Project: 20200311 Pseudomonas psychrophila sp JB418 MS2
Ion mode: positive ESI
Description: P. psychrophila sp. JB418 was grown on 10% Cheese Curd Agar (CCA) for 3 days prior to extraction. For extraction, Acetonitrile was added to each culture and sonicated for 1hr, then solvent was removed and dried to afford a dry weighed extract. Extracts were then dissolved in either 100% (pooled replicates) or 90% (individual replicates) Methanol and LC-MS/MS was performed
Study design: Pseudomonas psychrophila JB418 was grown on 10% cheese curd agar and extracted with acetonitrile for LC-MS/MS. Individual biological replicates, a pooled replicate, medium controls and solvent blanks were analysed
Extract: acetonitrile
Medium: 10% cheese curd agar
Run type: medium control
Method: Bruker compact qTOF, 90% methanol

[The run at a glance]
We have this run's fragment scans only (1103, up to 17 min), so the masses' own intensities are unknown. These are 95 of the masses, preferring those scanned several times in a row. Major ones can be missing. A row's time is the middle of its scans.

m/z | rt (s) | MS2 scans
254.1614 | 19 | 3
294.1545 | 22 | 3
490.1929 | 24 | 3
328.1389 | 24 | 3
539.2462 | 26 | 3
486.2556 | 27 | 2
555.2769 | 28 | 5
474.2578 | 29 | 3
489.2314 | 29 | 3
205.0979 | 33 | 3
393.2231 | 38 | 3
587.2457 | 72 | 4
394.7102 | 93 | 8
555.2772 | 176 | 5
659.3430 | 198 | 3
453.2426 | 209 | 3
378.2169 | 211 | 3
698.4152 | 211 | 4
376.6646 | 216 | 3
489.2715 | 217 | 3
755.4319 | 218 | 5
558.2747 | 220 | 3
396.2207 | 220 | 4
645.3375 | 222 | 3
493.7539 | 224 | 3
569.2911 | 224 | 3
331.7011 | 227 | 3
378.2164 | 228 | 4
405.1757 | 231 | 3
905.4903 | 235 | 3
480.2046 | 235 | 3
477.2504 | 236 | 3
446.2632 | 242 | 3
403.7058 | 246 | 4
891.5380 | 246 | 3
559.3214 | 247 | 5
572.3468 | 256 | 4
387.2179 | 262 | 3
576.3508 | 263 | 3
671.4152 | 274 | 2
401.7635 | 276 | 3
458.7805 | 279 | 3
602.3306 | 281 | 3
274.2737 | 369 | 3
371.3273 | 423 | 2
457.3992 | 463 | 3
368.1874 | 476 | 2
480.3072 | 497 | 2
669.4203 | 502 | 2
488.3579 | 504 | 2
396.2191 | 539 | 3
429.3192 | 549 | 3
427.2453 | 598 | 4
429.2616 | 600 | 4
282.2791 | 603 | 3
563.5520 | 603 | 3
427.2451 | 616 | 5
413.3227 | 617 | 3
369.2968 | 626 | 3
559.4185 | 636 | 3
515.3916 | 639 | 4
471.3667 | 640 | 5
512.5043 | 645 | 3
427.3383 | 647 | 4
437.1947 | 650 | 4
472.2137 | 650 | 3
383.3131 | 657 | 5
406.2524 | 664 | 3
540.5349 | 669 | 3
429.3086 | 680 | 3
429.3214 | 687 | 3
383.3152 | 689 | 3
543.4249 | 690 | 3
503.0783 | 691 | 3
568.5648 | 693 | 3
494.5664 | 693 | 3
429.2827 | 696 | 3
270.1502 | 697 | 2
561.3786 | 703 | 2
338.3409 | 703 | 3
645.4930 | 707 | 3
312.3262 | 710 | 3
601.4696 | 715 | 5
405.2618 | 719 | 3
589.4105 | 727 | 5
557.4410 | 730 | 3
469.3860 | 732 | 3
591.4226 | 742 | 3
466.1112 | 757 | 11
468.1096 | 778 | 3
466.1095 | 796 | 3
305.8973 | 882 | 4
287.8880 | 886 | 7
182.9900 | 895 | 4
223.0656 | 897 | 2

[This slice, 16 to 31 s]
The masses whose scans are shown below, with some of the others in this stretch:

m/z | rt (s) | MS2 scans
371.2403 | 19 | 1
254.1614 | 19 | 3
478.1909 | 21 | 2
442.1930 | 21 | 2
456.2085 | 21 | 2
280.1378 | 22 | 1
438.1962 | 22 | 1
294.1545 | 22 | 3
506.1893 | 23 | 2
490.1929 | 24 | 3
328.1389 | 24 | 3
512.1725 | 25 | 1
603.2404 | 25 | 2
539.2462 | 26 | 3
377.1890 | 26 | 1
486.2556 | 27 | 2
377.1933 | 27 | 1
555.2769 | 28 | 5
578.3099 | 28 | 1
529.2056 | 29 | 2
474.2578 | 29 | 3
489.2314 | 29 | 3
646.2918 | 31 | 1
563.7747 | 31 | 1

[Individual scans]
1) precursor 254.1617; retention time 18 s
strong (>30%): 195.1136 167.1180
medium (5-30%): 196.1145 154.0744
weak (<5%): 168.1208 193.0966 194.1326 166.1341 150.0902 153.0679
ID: Tentatively Verpacamide A, NC(N)=NCCCC1NC(=O)C2CCCN2C1=O or a related isomer (C11H19N5O2, [M+H]+). Confidence 0.66.
Assigned peaks: 167.1180 = C9H15N2O+ loss of C2H5N3O; 195.1136 = C10H15N2O2+ loss of CH5N3

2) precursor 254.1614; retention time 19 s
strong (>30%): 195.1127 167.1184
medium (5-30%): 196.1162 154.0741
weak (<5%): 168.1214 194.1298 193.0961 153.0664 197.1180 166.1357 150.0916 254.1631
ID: Tentatively Verpacamide A, NC(N)=NCCCC1NC(=O)C2CCCN2C1=O or a related isomer (C11H19N5O2, [M+H]+). Confidence 0.66.
Assigned peaks: 167.1184 = C9H15N2O+ loss of C2H5N3O; 195.1127 = C10H15N2O2+ loss of CH5N3; 254.1631 = precursor

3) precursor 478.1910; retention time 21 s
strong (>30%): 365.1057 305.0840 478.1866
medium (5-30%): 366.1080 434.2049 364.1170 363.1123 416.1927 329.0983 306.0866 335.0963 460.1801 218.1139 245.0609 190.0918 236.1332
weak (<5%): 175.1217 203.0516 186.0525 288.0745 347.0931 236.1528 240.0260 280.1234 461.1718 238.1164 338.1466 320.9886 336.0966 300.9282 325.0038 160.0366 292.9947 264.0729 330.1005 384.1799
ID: C18H33NNaO12+; most likely C18H33NO12 as [M+Na]+. No structure assigned. This scan alone may not settle the call. Confidence 0.87.
Assigned peaks: 203.0516 = C6H12NaO6+; 218.1139 = C11H17NNaO2+; 245.0609 = C17H9O2+; 305.0840 = C10H18NaO9+; 347.0931 = C12H20NaO10+; 460.1801 = C18H31NNaO11+ loss of H2O; 478.1866 = precursor

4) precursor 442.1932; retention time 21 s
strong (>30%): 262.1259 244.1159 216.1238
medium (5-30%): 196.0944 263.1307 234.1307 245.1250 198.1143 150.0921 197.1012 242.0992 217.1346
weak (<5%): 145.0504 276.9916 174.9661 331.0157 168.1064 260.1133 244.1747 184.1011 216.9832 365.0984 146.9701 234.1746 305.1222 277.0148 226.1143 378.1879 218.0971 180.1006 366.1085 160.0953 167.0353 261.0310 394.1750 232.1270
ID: Composition C17H32NO12+; not identified further. This scan alone may not settle the call.

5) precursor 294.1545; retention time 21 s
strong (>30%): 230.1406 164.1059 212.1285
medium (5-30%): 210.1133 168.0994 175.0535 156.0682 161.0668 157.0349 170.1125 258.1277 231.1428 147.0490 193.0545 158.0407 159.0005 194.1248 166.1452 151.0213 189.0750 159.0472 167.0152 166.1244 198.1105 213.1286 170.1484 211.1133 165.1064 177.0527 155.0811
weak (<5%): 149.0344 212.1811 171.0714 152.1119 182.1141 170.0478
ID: Ion formula probably C12H24NO7+.

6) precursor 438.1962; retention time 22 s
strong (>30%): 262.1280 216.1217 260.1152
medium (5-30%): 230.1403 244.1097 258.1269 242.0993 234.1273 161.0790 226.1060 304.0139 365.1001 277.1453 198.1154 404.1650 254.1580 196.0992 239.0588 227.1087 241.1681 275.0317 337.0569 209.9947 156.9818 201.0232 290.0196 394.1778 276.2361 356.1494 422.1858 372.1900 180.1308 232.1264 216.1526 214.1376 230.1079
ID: Composition C18H32NO11+; not identified further. This ion alone may not settle the call.

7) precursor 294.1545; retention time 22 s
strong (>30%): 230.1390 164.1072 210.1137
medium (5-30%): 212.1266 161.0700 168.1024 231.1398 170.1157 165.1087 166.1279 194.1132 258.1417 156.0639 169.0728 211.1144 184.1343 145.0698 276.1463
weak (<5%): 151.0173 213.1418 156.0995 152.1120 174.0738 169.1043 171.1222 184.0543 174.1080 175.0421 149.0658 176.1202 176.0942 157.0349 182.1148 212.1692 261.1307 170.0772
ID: Tentatively CC(C)CC(NC(C=O)C(O)C(O)C(O)CO)C(=O)O or a related isomer (C12H23NO7, [M+H]+). Confidence 0.55.
Assigned peaks: 164.1072 = C10H14NO+; 168.1024 = C9H14NO2+; 184.1343 = C10H18NO2+; 210.1137 = C11H16NO3+; 212.1266 = C11H18NO3+; 230.1390 = C11H20NO4+ loss of CH2O2 + H2O

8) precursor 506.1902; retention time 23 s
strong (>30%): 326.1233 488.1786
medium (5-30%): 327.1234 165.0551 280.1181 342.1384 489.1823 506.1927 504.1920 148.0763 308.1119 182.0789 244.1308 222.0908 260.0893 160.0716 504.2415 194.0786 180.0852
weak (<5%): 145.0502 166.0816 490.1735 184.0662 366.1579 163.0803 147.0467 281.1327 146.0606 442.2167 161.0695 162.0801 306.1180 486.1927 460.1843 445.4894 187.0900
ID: Losses from the precursor: H2O to 488.1786. Formula candidates: C25H29N3NaO7+, score 0.56; C27H28N3O7+, score 0.28. Top candidate: [M+Na]+ of C25H29N3O7. If C25H29N3NaO7+: assigned ions: 488.1786 C25H27N3NaO6+, 327.1234 C19H19O5+, 326.1233 C15H20NO7+, 280.1181 C14H18NO5+, 244.1308 C13H19NNaO2+, 222.0908 C15H12NO+, 194.0786 C8H13NNaO3+, 182.0789 C7H13NNaO3+, 166.0816 C4H12N3O4+, 165.0551 C9H9O3+, 160.0716 C5H10N3O3+, 148.0763 C9H10NO+, 145.0502 C6H9O4+.

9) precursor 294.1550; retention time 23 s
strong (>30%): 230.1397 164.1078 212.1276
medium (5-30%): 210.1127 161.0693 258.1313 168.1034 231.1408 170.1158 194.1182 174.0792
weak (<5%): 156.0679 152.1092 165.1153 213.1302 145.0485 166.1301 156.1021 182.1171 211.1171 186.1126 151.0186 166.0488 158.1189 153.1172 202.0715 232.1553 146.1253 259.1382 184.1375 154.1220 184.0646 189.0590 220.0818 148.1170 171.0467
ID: C12H24NO7+; most likely C12H23NO7 as [M+H]+. No structure assigned. Confidence 0.93.
Assigned peaks: 164.1078 = C10H14NO+; 194.1182 = C11H16NO2+; 210.1127 = C11H16NO3+; 212.1276 = C11H18NO3+; 230.1397 = C11H20NO4+ loss of CH2O2 + H2O
Ranked candidates for C12H23NO7 [M+H]+: CC(C)CC(NC(C=O)C(O)C(O)C(O)CO)C(=O)O, p=6%; CC(C)CC(NCC(=O)C(O)C(O)C(O)CO)C(=O)O, p=5%; none of these, p=89%

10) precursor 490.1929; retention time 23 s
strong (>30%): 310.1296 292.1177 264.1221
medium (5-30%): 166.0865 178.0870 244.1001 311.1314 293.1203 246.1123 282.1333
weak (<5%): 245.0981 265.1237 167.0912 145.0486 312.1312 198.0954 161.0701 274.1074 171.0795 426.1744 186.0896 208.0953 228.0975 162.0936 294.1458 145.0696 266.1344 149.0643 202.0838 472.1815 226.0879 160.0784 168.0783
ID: C21H32NO12+; most likely C21H31NO12 as [M+H]+. No structure assigned. Confidence 0.98.
Assigned peaks: 166.0865 = C9H12NO2+; 178.0870 = C10H12NO2+; 246.1123 = C14H16NO3+; 264.1221 = C14H18NO4+; 282.1333 = C14H20NO5+; 292.1177 = C15H18NO5+; 310.1296 = C15H20NO6+
Ranked candidates for C21H31NO12 [M+H]+: O=C(O)C(Cc1ccccc1)NCC1(O)OCC(O)C(OC2OC(CO)C(O)C(O)C2O)C1O, p=24%; O=C(O)C(Cc1ccccc1)NCC1(O)OC(CO)C(OC2OC(CO)C(O)C(O)C2O)C1O (in silico), p=6%; none of these, p=70%

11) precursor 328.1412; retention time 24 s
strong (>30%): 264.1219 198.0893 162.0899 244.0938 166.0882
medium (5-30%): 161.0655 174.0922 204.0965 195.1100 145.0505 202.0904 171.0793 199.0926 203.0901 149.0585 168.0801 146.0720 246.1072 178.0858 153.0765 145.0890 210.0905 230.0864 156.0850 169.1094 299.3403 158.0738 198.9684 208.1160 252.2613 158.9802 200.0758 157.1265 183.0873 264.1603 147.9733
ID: C15H22NO7+; most likely C15H21NO7 as [M+H]+. No structure assigned. This scan alone may not settle the call. Confidence 0.84.
Assigned peaks: 145.0505 = C6H9O4+; 145.0890 = C10H11N+•; 146.0720 = C10H10O+•; 149.0585 = C9H9O2+; 153.0765 = C5H13O5+; 168.0801 = C12H10N+; 171.0793 = C12H11O+; 174.0922 = C11H12NO+; 178.0858 = C10H12NO2+; 183.0873 = C6H15O6+; 198.0893 = C10H14O4+•; 200.0758 = C5H14NO7+; 203.0901 = C9H15O5+; 210.0905 = C14H12NO+; 244.0938 = C11H16O6+•; 264.1219 = C14H18NO4+ loss of CH2O2 + H2O

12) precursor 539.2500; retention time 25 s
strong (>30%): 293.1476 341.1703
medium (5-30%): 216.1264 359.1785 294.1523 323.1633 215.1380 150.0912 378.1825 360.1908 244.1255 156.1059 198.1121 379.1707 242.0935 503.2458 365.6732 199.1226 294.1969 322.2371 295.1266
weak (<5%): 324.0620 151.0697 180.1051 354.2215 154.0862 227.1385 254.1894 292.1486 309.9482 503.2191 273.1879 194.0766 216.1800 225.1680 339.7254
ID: C22H39N2O13+; most likely C22H38N2O13 as [M+H]+. No structure assigned. Confidence 0.82.
Assigned peaks: 150.0912 = C9H12NO+; 154.0862 = C8H12NO2+; 198.1121 = C10H16NO3+; 199.1226 = C13H15N2+; 215.1380 = C10H19N2O3+; 216.1264 = C13H16N2O+•; 227.1385 = C11H19N2O3+; 254.1894 = C18H24N+; 293.1476 = C15H21N2O4+; 322.2371 = C19H32NO3+; 341.1703 = C16H25N2O6+; 379.1707 = C15H27N2O9+

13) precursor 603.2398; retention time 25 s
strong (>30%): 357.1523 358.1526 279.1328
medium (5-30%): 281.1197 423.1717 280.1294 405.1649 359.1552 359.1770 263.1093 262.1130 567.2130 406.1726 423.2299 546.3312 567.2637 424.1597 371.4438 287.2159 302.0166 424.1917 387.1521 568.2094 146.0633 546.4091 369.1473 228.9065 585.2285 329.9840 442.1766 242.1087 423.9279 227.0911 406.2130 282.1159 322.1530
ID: Losses from the precursor: HCl to 567.2637, C12H20O10 to 279.1328.

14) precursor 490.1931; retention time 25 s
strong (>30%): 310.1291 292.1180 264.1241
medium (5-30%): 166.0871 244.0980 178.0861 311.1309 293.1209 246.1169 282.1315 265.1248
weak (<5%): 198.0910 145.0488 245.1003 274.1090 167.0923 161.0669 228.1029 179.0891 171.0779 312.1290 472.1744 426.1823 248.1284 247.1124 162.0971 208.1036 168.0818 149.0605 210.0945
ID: C21H32NO12+; most likely C21H31NO12 as [M+H]+. No structure assigned. Confidence 0.98.
Assigned peaks: 166.0871 = C9H12NO2+; 178.0861 = C10H12NO2+; 244.0980 = C14H14NO3+; 264.1241 = C14H18NO4+; 292.1180 = C15H18NO5+; 310.1291 = C15H20NO6+
Ranked candidates for C21H31NO12 [M+H]+: O=C(O)C(Cc1ccccc1)NCC1(O)OCC(O)C(OC2OC(CO)C(O)C(O)C2O)C1O, p=24%; O=C(O)C(Cc1ccccc1)NCC1(O)OC(CO)C(OC2OC(CO)C(O)C(O)C2O)C1O (in silico), p=6%; none of these, p=70%

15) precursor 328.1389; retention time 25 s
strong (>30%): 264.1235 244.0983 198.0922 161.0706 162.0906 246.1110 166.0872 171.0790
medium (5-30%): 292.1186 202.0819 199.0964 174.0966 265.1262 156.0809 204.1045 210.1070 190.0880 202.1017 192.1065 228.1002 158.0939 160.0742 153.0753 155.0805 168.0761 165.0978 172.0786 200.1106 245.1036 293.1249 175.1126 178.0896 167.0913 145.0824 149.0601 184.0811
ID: C15H22NO7+; most likely C15H21NO7 as [M+H]+. No structure assigned. Confidence 0.89.
Assigned peaks: 149.0601 = C9H9O2+; 153.0753 = C5H13O5+; 156.0809 = C11H10N+; 162.0906 = C10H12NO+; 166.0872 = C9H12NO2+; 175.1126 = C12H15O+; 184.0811 = C5H14NO6+; 198.0922 = C13H12NO+; 228.1002 = C14H14NO2+; 244.0983 = C14H14NO3+; 246.1110 = C14H16NO3+; 264.1235 = C14H18NO4+ loss of CH2O2 + H2O; 292.1186 = C15H18NO5+ loss of 2 H2O

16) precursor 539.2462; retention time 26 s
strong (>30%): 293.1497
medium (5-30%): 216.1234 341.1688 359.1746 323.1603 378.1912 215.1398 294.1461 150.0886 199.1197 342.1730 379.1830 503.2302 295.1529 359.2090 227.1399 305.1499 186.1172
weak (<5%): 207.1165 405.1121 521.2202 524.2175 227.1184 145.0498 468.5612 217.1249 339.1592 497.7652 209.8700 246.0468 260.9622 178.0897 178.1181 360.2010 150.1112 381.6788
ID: C22H39N2O13+; most likely C22H38N2O13 as [M+H]+. No structure assigned. This scan alone may not settle the call. Confidence 0.83.
Assigned peaks: 145.0498 = C6H9O4+; 207.1165 = C16H15+; 215.1398 = C10H19N2O3+; 216.1234 = C10H18NO4+; 227.1184 = C14H15N2O+; 227.1399 = C11H19N2O3+; 293.1497 = C15H21N2O4+; 294.1461 = C16H22O5+•; 341.1688 = C16H25N2O6+; 359.1746 = C20H25NO5+•; 378.1912 = C20H28NO6+

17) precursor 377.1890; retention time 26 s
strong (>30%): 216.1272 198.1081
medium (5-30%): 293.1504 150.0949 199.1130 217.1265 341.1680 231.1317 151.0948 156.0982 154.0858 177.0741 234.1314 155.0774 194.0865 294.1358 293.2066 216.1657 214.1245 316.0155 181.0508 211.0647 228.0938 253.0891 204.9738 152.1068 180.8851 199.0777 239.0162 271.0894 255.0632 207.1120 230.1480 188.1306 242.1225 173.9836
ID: Losses from the precursor: 2 H2O to 341.1680, C6H10O4 to 231.1317.

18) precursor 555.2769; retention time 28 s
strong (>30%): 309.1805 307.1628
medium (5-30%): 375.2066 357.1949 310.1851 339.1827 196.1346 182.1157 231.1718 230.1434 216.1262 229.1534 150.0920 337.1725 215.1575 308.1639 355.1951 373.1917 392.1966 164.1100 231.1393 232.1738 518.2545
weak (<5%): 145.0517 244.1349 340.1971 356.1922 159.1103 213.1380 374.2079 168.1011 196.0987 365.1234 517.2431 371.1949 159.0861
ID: Losses from the precursor: C12H20O10 to 231.1718. By mass alone: 150.0920 C9H12NO+.

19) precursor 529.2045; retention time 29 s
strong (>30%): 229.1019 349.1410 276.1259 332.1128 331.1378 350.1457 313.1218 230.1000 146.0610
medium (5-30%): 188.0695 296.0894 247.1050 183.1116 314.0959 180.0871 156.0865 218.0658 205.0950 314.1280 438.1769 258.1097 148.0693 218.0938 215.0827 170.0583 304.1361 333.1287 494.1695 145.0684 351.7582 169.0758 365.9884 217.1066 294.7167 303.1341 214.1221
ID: Losses from the precursor: H2O + NH3 to 494.1695, C6H12O6 to 349.1410.

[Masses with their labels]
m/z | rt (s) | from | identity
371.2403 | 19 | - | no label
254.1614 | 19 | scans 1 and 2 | tentatively Verpacamide A or an isomer, C11H19N5O2 [M+H]+
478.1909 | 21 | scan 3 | probably C18H33NO12 [M+Na]+
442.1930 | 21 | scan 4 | probably C17H32NO12+
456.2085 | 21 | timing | probably [M+H]+ of the molecule that gives 478.1909 (C18H33NO12)
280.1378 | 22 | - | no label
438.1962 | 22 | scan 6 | probably C18H32NO11+
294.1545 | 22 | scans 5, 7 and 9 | tentatively CC(C)CC(NC(C=O)C(O)C(O)C(O)CO)C(=O)O or an isomer, C12H23NO7 [M+H]+
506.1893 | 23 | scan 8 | no label
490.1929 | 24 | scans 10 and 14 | probably C21H31NO12 [M+H]+
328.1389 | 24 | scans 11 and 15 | probably C15H21NO7 [M+H]+
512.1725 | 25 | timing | probably [M+Na]+ of the molecule that gives 490.1929 (C21H31NO12)
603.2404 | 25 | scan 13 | no label
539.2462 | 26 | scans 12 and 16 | probably C22H38N2O13 [M+H]+
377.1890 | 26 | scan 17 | no label
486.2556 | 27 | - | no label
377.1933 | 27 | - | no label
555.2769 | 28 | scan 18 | no label
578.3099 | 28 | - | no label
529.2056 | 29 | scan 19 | no label
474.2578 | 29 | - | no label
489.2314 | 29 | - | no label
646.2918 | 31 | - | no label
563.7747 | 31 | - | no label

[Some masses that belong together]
- At 21 s, 2 masses probably come from one molecule, C18H33NO12: 478.1909 [M+Na]+ and 456.2085 [M+H]+.
- At 24 s, 2 masses probably come from one molecule, C21H31NO12: 490.1929 [M+H]+ and 512.1725 [M+Na]+.